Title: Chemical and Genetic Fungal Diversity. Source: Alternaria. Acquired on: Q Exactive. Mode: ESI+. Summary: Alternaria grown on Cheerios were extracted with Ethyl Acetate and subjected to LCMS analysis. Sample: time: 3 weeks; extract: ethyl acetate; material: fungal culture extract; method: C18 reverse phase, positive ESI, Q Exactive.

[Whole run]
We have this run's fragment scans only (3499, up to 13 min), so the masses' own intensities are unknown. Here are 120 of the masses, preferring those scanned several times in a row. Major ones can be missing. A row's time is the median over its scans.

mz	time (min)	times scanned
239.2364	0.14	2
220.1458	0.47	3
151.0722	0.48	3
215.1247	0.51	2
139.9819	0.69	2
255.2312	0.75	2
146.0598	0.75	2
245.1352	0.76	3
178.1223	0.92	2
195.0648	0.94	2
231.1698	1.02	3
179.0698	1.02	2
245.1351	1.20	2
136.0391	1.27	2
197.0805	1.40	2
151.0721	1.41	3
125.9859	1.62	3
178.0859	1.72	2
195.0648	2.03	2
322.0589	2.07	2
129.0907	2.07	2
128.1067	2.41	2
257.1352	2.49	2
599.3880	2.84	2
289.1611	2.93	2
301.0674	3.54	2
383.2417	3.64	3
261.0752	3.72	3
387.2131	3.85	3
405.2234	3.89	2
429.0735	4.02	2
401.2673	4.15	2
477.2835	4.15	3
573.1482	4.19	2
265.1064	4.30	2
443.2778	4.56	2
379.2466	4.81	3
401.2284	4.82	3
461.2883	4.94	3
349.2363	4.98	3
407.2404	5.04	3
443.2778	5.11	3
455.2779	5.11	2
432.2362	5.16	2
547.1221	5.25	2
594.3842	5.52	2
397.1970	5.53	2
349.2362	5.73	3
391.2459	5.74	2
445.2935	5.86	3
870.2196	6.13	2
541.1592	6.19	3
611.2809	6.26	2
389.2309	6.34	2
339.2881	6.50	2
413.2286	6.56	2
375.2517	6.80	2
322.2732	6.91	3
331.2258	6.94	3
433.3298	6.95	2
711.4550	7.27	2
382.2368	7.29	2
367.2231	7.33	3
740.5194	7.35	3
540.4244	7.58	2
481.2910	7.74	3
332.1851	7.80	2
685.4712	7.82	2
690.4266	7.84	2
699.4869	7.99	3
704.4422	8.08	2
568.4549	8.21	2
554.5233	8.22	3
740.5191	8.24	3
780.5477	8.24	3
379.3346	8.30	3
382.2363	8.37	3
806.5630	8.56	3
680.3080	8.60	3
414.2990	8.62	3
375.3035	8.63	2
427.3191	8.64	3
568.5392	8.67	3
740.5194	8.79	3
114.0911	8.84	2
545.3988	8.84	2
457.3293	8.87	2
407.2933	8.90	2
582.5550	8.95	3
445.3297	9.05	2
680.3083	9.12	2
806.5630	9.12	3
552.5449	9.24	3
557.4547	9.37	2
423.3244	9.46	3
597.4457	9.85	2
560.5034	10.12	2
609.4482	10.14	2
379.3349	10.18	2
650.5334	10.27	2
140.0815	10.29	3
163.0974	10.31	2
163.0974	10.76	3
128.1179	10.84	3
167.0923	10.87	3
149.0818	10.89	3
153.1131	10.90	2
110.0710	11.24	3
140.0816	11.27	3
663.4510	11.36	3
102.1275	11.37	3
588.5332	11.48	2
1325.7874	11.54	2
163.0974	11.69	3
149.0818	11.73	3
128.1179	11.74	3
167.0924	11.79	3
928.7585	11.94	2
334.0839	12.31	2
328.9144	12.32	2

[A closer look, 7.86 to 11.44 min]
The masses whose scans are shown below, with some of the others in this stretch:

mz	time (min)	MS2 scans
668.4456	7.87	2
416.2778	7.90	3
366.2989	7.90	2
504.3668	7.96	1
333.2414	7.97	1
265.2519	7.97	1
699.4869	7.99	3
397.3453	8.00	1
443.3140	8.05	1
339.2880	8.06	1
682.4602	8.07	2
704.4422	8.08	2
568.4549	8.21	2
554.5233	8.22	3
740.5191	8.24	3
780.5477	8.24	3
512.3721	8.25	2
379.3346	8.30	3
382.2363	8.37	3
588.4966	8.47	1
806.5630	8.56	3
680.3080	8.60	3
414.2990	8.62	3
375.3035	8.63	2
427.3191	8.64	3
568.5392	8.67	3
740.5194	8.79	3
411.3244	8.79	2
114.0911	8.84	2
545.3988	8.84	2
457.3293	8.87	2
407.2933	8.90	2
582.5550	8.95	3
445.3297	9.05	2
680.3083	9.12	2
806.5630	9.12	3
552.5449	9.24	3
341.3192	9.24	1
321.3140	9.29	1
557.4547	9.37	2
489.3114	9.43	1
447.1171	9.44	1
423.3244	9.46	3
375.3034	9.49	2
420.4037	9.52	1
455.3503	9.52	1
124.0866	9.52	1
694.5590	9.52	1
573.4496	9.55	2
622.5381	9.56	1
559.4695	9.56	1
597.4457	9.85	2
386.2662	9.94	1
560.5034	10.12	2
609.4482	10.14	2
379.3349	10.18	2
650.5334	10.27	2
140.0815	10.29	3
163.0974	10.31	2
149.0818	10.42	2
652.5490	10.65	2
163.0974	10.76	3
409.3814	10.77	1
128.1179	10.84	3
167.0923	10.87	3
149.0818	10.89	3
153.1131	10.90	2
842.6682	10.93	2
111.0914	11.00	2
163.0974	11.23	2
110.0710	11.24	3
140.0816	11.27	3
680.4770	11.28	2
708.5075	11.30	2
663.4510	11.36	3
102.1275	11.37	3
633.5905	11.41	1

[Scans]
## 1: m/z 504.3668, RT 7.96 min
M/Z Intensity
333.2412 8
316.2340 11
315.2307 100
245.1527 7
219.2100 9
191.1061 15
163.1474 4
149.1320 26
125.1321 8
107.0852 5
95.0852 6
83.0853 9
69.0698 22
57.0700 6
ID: The ion is C30H50NO5+. Estimated probability 0.96.
Peak formulas, by exact mass: 57.0700 C4H9+; 69.0698 C5H9+; 83.0853 C6H11+; 95.0852 C7H11+; 107.0852 C8H11+; 125.1321 C9H17+; 149.1320 C11H17+; 163.1474 C12H19+; 191.1061 C12H15O2+; 219.2100 C16H27+; 245.1527 C16H21O2+; 315.2307 C21H31O2+; 333.2412 C21H33O3+

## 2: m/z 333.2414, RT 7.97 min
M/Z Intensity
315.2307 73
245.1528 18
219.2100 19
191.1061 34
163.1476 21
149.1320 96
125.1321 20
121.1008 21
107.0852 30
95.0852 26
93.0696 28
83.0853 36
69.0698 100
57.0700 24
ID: The ion is C21H33O3+. Estimated probability 1.00. Likely class: Prenol lipids.
Peak formulas, by exact mass: 57.0700 C4H9+; 69.0698 C5H9+; 83.0853 C6H11+; 93.0696 C7H9+; 95.0852 C7H11+; 107.0852 C8H11+; 125.1321 C9H17+; 149.1320 C11H17+; 163.1476 C12H19+; 191.1061 C12H15O2+; 219.2100 C16H27+; 245.1528 C16H21O2+ (C5H12O lost); 315.2307 C21H31O2+ (H2O lost)

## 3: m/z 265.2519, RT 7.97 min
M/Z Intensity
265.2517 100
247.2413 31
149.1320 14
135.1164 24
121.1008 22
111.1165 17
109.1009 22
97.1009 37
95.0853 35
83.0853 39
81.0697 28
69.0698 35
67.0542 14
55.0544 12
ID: The ion is C18H33O+. Estimated probability 1.00. Likely class: Fatty Acyls. Possibly formed in the source.
Peak formulas, by exact mass: 55.0544 C4H7+; 67.0542 C5H7+; 69.0698 C5H9+; 81.0697 C6H9+; 83.0853 C6H11+; 95.0853 C7H11+; 97.1009 C7H13+; 109.1009 C8H13+; 111.1165 C8H15+; 135.1164 C10H15+; 149.1320 C11H17+; 247.2413 C18H31+ (H2O lost); 265.2517 C18H33O+ precursor

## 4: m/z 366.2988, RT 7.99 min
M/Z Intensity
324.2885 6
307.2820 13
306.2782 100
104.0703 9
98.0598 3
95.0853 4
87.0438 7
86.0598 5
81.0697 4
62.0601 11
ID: C22H40NO3+; most likely C22H39NO3 as [M+H]+. No structure assigned. Estimated probability 0.84. Likely class: Fatty Acyls.
Peak formulas, by exact mass: 62.0601 C2H8NO+; 86.0598 C4H8NO+; 87.0438 C4H7O2+; 104.0703 C4H10NO2+; 306.2782 C20H36NO+ (C2H4O2 lost); 324.2885 C20H38NO2+ (C2H2O lost)
Chance of each structure for C22H39NO3 [M+H]+: 0.22 CCCCCC=CCC=CCCCCCCCC(=O)NCCOC(C)=O (in silico); 0.78 something else

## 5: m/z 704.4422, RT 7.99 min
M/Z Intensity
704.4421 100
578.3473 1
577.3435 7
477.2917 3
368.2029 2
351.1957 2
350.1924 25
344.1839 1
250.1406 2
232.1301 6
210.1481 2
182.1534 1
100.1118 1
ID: Enniatin A, C36H63N3O9, [M+Na]+, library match (level 2). SMILES CCC(C)C1C(=O)OC(C(C)C)C(=O)N(C)C(C(C)CC)C(=O)OC(C(C)C)C(=O)N(C)C(C(C)CC)C(=O)OC(C(C)C)C(=O)N1C Isomers are not excluded. Class: Organic acids and derivatives > Peptidomimetics.
Peak formulas, by exact mass: 100.1118 C6H14N+; 182.1534 C11H20NO+; 210.1481 C12H20NO2+; 232.1301 C12H19NNaO2+; 250.1406 C12H21NNaO3+; 477.2917 C24H42N2NaO6+; 577.3435 C29H50N2NaO8+; 704.4421 C36H63N3NaO9+ precursor

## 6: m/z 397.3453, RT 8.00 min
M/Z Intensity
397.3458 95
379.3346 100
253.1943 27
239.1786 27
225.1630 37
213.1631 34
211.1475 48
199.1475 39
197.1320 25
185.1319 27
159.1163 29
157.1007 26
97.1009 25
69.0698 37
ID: The ion is C28H45O+. Estimated probability 1.00. Likely class: Steroids and steroid derivatives.
Peak formulas, by exact mass: 69.0698 C5H9+; 97.1009 C7H13+; 157.1007 C12H13+; 159.1163 C12H15+; 185.1319 C14H17+; 197.1320 C15H17+; 199.1475 C15H19+; 211.1475 C16H19+; 213.1631 C16H21+; 225.1630 C17H21+; 239.1786 C18H23+; 253.1943 C19H25+; 379.3346 C28H43+ (H2O lost); 397.3458 C28H45O+ precursor

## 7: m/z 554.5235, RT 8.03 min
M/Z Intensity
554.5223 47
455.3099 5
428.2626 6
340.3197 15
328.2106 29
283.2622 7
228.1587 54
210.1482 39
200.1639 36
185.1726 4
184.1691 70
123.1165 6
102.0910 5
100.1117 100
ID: Level 4: C33H67N3O3 | [M+H]+.
Peak formulas, by exact mass: 100.1117 C6H14N+; 102.0910 C5H12NO+; 123.1165 C9H15+; 184.1691 C11H22NO+; 200.1639 C11H22NO2+; 210.1482 C12H20NO2+; 228.1587 C12H22NO3+; 283.2622 C18H35O2+; 340.3197 C21H42NO2+; 554.5223 C33H68N3O3+ precursor

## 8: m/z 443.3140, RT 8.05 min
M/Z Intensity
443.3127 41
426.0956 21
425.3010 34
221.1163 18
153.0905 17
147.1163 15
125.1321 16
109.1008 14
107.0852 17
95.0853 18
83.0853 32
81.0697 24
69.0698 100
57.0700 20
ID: The ion is C28H43O4+. Estimated probability 1.00.
Peak formulas, by exact mass: 57.0700 C4H9+; 69.0698 C5H9+; 81.0697 C6H9+; 83.0853 C6H11+; 95.0853 C7H11+; 107.0852 C8H11+; 109.1008 C8H13+; 125.1321 C9H17+; 147.1163 C11H15+; 153.0905 C9H13O2+; 221.1163 C13H17O3+; 443.3127 C28H43O4+ precursor

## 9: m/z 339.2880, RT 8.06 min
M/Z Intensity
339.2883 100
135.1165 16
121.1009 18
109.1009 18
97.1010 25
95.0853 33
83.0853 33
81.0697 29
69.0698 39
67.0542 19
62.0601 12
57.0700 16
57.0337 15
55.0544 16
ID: The ion is C21H39O3+. Estimated probability 1.00. Likely class: Glycerolipids.
Peak formulas, by exact mass: 55.0544 C4H7+; 57.0337 C3H5O+; 57.0700 C4H9+; 67.0542 C5H7+; 69.0698 C5H9+; 81.0697 C6H9+; 83.0853 C6H11+; 95.0853 C7H11+; 97.1010 C7H13+; 109.1009 C8H13+; 135.1165 C10H15+; 339.2883 C21H39O3+ precursor

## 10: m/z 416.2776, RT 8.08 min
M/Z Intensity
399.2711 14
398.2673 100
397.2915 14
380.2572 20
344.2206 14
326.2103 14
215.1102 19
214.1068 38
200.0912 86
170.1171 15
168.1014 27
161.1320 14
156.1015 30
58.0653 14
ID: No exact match. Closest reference: a known compound, CCC(C)c1c(O)c(C(=O)C2C3C(C)CC(C)CC3C=CC2C2(C)OC2C)c(O)n1C ([M+H]+ 430.2952), shifted by -14.0157 (-CH2). Likely C25H37NO4, observed as [M+H]+. The scaffold is a hypothesis.
Peak formulas, by exact mass: 156.1015 C8H14NO2+; 161.1320 C12H17+; 168.1014 C9H14NO2+; 170.1171 C9H16NO2+; 200.0912 C9H14NO4+; 214.1068 C10H16NO4+; 326.2103 C21H28NO2+ (C4H10O2 lost); 344.2206 C21H30NO3+ (C4H8O lost); 380.2572 C25H34NO2+ (2 H2O lost); 398.2673 C25H36NO3+ (H2O lost)

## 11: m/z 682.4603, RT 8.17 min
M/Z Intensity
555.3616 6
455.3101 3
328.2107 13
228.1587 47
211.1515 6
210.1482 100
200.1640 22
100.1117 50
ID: Appears at about the same time as scan 5, and the two masses fit one molecule, C36H63N3O9, as [M+Na]+ there and [M+H]+ here. C36H63N3O9, seen as [M+H]+. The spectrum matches Enniatin A, CCC(C)C1C(=O)OC(C(C)C)C(=O)N(C)C(C(C)CC)C(=O)OC(C(C)C)C(=O)N(C)C(C(C)CC)C(=O)OC(C(C)C)C(=O)N1C (MSI level 2). Stereochemistry is not determined. Compound class: Organic acids and derivatives / Peptidomimetics.
Peak formulas, by exact mass: 100.1117 C6H14N+; 200.1640 C11H22NO2+; 210.1482 C12H20NO2+; 228.1587 C12H22NO3+; 328.2107 C17H30NO5+; 455.3101 C24H43N2O6+; 555.3616 C29H51N2O8+

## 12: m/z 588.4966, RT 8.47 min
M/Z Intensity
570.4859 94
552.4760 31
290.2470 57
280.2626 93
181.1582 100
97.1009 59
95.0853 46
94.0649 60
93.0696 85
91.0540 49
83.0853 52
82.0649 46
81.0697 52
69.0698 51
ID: The ion is C37H66NO4+. Estimated probability 0.92.
Peak formulas, by exact mass: 69.0698 C5H9+; 81.0697 C6H9+; 82.0649 C5H8N+; 83.0853 C6H11+; 91.0540 C7H7+; 93.0696 C7H9+; 94.0649 C6H8N+; 95.0853 C7H11+; 97.1009 C7H13+; 181.1582 C12H21O+; 280.2626 C18H34NO+; 290.2470 C19H32NO+; 552.4760 C37H62NO2+ (2 H2O lost); 570.4859 C37H64NO3+ (H2O lost)

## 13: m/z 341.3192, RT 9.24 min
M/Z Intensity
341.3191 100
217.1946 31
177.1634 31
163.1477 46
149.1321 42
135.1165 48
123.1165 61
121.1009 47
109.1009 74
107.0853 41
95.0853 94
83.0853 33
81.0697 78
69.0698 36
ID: The ion is C25H41+. Estimated probability 1.00.
Peak formulas, by exact mass: 69.0698 C5H9+; 81.0697 C6H9+; 83.0853 C6H11+; 95.0853 C7H11+; 107.0853 C8H11+; 109.1009 C8H13+; 123.1165 C9H15+; 135.1165 C10H15+; 149.1321 C11H17+; 163.1477 C12H19+; 177.1634 C13H21+; 217.1946 C16H25+; 341.3191 C25H41+ precursor

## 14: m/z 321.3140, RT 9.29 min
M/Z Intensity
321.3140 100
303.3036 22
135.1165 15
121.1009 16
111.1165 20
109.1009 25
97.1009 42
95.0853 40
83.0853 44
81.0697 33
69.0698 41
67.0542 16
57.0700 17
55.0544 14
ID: The ion is C22H41O+. Estimated probability 1.00. Likely class: Fatty Acyls.
Peak formulas, by exact mass: 55.0544 C4H7+; 57.0700 C4H9+; 67.0542 C5H7+; 69.0698 C5H9+; 81.0697 C6H9+; 83.0853 C6H11+; 95.0853 C7H11+; 97.1009 C7H13+; 109.1009 C8H13+; 111.1165 C8H15+; 135.1165 C10H15+; 303.3036 C22H39+ (H2O lost); 321.3140 C22H41O+ precursor

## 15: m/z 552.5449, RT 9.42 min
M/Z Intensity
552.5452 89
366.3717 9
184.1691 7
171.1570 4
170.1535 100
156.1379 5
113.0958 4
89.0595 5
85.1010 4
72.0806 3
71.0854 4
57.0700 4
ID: C34H70N3O2+; most likely C34H69N3O2 as [M+H]+. No structure assigned. Estimated probability 0.80. Likely class: Fatty Acyls.
Peak formulas, by exact mass: 57.0700 C4H9+; 113.0958 C7H13O+; 156.1379 C9H18NO+; 170.1535 C10H20NO+; 184.1691 C11H22NO+; 366.3717 C24H48NO+; 552.5452 C34H70N3O2+ precursor
Chance of each structure for C34H69N3O2 [M+H]+: 0.12 CCCCCCCCCCCCCCCCCCCC(=O)NCCCCNCCCNC(=O)CCCCCC (in silico); 0.88 something else

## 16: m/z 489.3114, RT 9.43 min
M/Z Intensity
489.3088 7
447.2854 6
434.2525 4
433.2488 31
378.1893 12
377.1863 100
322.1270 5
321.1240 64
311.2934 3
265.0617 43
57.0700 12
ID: C29H46O4P+; most likely C29H45O4P as [M+H]+. No structure assigned. Estimated probability 0.96. Likely class: Organic phosphoric acids and derivatives.
Peak formulas, by exact mass: 57.0700 C4H9+; 265.0617 C13H14O4P+; 321.1240 C17H22O4P+; 377.1863 C21H30O4P+; 433.2488 C25H38O4P+ (C4H8 lost); 489.3088 C29H46O4P+ precursor

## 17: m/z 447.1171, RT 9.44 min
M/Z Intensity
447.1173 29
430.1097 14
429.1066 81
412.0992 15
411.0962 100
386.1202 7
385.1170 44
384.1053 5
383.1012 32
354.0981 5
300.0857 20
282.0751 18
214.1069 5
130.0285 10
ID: Losses from the precursor: H2O to 429.1066, 2 H2O to 411.0962, CH2O2 + H2O to 383.1012.

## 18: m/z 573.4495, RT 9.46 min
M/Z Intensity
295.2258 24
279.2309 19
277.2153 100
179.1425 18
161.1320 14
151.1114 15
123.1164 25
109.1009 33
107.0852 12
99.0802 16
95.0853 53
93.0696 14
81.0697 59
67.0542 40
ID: Best ion formula, uncertain: C36H61O5+. Estimated probability 0.55.
Peak formulas, by exact mass: 67.0542 C5H7+; 81.0697 C6H9+; 93.0696 C7H9+; 95.0853 C7H11+; 99.0802 C6H11O+; 107.0852 C8H11+; 109.1009 C8H13+; 123.1164 C9H15+; 151.1114 C10H15O+; 161.1320 C12H17+; 179.1425 C12H19O+; 277.2153 C18H29O2+; 279.2309 C18H31O2+; 295.2258 C18H31O3+

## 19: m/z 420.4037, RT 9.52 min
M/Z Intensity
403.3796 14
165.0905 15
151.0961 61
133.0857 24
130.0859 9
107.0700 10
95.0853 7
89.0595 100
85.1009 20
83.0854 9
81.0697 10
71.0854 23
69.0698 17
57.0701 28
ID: C24H54NO4+; most likely C24H50O4 as [M+NH4]+. No structure assigned. Estimated probability 0.97. Likely class: Organooxygen compounds.
Peak formulas, by exact mass: 57.0701 C4H9+; 69.0698 C5H9+; 71.0854 C5H11+; 81.0697 C6H9+; 83.0854 C6H11+; 85.1009 C6H13+; 95.0853 C7H11+; 107.0700 C4H11O3+; 151.0961 C6H15O4+
Chance of each structure for C24H50O4 [M+NH4]+: 0.46 2-[2-(2-octadecoxyethoxy)ethoxy]ethanol, CCCCCCCCCCCCCCCCCCOCCOCCOCCO; 0.06 CC(C)CCCCCCCCCCCCCCCOCCOCCOCCO (in silico); 0.48 something else

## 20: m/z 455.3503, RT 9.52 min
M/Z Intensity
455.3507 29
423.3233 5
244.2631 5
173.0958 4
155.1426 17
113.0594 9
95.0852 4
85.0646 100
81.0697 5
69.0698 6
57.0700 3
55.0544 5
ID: The ion is C30H47O3+. Estimated probability 0.99.
Peak formulas, by exact mass: 55.0544 C4H7+; 69.0698 C5H9+; 81.0697 C6H9+; 85.0646 C5H9O+; 95.0852 C7H11+; 113.0594 C6H9O2+; 155.1426 C10H19O+; 423.3233 C29H43O2+ (CH4O lost); 455.3507 C30H47O3+ precursor

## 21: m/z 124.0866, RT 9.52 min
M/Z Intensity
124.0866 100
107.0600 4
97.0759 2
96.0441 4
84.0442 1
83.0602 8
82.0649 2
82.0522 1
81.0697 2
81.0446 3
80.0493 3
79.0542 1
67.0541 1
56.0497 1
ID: The ion is C6H10N3+. Estimated probability 1.00. Likely class: Diazines.
Peak formulas, by exact mass: 56.0497 C3H6N+ (C3H4N2 lost); 67.0541 C5H7+ (CH3N3 lost); 80.0493 C5H6N+ (CH4N2 lost); 81.0446 C4H5N2+ (C2H5N lost); 82.0649 C5H8N+ (CH2N2 lost); 83.0602 C4H7N2+ (C2H3N lost); 97.0759 C5H9N2+ (HCN lost); 107.0600 C6H7N2+ (NH3 lost); 124.0866 C6H10N3+ precursor

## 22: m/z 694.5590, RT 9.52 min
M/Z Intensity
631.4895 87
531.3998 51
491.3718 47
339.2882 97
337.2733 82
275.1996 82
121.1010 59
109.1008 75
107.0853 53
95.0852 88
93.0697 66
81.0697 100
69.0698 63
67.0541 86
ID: Best ion formula, uncertain: C41H76NO7+. Estimated probability 0.62.
Peak formulas, by exact mass: 67.0541 C5H7+; 69.0698 C5H9+; 81.0697 C6H9+; 93.0697 C7H9+; 95.0852 C7H11+; 107.0853 C8H11+; 109.1008 C8H13+; 275.1996 C18H27O2+; 337.2733 C21H37O3+; 339.2882 C21H39O3+; 491.3718 C30H51O5+; 631.4895 C39H67O6+

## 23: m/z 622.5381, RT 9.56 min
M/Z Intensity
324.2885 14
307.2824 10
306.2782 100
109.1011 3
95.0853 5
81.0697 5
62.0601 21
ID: The ion is C38H72NO5+. Estimated probability 0.95. Likely class: Fatty Acyls.
Peak formulas, by exact mass: 62.0601 C2H8NO+; 81.0697 C6H9+; 95.0853 C7H11+; 306.2782 C20H36NO+; 324.2885 C20H38NO2+

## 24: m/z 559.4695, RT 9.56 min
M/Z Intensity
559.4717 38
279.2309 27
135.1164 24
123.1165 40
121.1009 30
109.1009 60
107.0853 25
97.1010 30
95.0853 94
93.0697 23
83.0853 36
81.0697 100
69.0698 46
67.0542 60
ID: Best ion formula, uncertain: C36H63O4+. Estimated probability 0.82.
Peak formulas, by exact mass: 67.0542 C5H7+; 69.0698 C5H9+; 81.0697 C6H9+; 83.0853 C6H11+; 93.0697 C7H9+; 95.0853 C7H11+; 97.1010 C7H13+; 107.0853 C8H11+; 109.1009 C8H13+; 123.1165 C9H15+; 135.1164 C10H15+; 279.2309 C18H31O2+; 559.4717 C36H63O4+ precursor

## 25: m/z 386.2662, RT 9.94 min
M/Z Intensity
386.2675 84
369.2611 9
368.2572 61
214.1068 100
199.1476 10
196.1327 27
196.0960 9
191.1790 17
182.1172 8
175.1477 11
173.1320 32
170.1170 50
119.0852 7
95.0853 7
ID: C24H36NO3+; most likely C24H35NO3 as [M+H]+. No structure assigned. Estimated probability 0.92.
Peak formulas, by exact mass: 95.0853 C7H11+; 119.0852 C9H11+; 170.1170 C9H16NO2+; 173.1320 C13H17+; 175.1477 C13H19+; 182.1172 C10H16NO2+; 191.1790 C14H23+; 196.0960 C10H14NO3+; 196.1327 C11H18NO2+; 199.1476 C15H19+; 368.2572 C24H34NO2+ (H2O lost); 386.2675 C24H36NO3+ precursor

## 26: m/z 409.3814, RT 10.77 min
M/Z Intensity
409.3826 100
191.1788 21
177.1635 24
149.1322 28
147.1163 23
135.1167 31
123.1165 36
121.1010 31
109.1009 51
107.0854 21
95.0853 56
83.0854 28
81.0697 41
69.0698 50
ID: The ion is C30H49+. Estimated probability 0.99. Likely class: Steroids and steroid derivatives.
Peak formulas, by exact mass: 69.0698 C5H9+; 81.0697 C6H9+; 83.0854 C6H11+; 95.0853 C7H11+; 107.0854 C8H11+; 109.1009 C8H13+; 123.1165 C9H15+; 135.1167 C10H15+; 147.1163 C11H15+; 149.1322 C11H17+; 177.1635 C13H21+; 191.1788 C14H23+; 409.3826 C30H49+ precursor

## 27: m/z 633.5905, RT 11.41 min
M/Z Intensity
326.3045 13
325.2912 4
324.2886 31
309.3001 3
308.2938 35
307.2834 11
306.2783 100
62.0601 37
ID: Level 4: C40H76N2O3 | [M+H]+.
Peak formulas, by exact mass: 62.0601 C2H8NO+; 306.2783 C20H36NO+; 308.2938 C20H38NO+; 324.2886 C20H38NO2+; 326.3045 C20H40NO2+

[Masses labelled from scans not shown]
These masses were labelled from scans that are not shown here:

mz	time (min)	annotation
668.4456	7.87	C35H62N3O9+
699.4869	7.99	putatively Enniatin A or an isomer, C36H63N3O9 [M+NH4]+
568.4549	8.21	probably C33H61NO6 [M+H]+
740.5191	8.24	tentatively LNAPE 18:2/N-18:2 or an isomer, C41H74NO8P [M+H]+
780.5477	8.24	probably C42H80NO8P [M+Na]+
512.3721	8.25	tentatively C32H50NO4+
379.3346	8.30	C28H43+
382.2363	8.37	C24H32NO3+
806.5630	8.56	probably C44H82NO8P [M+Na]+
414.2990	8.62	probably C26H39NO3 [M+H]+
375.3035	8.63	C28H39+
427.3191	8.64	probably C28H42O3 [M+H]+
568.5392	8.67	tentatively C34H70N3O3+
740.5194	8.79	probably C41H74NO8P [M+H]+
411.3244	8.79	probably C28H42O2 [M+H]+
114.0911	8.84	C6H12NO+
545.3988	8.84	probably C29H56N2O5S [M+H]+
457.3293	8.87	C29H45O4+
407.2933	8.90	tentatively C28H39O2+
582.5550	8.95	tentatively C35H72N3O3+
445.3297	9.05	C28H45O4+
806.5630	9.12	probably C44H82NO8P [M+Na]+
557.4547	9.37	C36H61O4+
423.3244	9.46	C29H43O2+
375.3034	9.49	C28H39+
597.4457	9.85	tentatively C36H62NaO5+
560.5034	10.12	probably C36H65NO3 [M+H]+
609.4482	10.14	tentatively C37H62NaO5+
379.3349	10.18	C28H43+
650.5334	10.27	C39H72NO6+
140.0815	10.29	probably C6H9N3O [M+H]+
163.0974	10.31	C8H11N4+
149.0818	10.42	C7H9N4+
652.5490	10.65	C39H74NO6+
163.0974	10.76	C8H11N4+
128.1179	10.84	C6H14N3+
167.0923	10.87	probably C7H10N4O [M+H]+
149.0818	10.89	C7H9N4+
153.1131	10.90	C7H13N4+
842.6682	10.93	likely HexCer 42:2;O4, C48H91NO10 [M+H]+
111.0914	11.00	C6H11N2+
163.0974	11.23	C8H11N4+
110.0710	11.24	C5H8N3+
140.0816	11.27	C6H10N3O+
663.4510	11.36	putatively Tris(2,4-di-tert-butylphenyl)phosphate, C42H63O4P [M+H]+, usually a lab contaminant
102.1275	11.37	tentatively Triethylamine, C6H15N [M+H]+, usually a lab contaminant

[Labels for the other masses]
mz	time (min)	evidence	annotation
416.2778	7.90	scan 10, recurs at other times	probably C25H37NO4 [M+H]+ (perhaps background, or a peak's tail)
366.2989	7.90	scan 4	probably C22H39NO3 [M+H]+
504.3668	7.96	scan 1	C30H50NO5+
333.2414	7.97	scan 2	C21H33O3+
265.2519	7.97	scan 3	C18H33O+
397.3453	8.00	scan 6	C28H45O+
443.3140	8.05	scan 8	C28H43O4+
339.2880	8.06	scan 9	C21H39O3+
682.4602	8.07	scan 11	putatively Enniatin A or an isomer, C36H63N3O9 [M+H]+
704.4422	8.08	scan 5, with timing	probably [M+Na]+ of the molecule that gives 682.4602 (putatively Enniatin A or an isomer)
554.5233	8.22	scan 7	probably C33H67N3O3 [M+H]+
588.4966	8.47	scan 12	C37H66NO4+
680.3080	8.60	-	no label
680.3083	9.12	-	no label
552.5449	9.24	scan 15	probably C34H69N3O2 [M+H]+
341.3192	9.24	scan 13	C25H41+
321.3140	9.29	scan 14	C22H41O+
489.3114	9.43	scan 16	probably C29H45O4P [M+H]+
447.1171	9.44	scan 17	no label
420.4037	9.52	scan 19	probably C24H50O4 [M+NH4]+
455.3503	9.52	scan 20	C30H47O3+
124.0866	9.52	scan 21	C6H10N3+
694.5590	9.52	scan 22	tentatively C41H76NO7+
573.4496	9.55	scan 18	tentatively C36H61O5+
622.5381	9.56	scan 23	C38H72NO5+
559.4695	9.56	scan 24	tentatively C36H63O4+
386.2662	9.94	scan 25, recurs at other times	probably C24H35NO3 [M+H]+ (perhaps background, or a peak's tail)
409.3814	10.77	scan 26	C30H49+
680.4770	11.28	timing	probably [M+NH4]+ of the molecule that gives 663.4510 (putatively Tris(2,4-di-tert-butylphenyl)phosphate), usually a lab contaminant
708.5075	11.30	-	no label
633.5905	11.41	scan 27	probably C40H76N2O3 [M+H]+

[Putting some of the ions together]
- At 8.07 min, 2 masses probably come from one molecule, putatively Enniatin A or an isomer (C36H63N3O9): 682.4602 [M+H]+ and 704.4422 [M+Na]+.
- At 11.36 min, 2 masses probably come from one molecule, putatively Tris(2,4-di-tert-butylphenyl)phosphate (C42H63O4P), usually a lab contaminant: 663.4510 [M+H]+ and 680.4770 [M+NH4]+.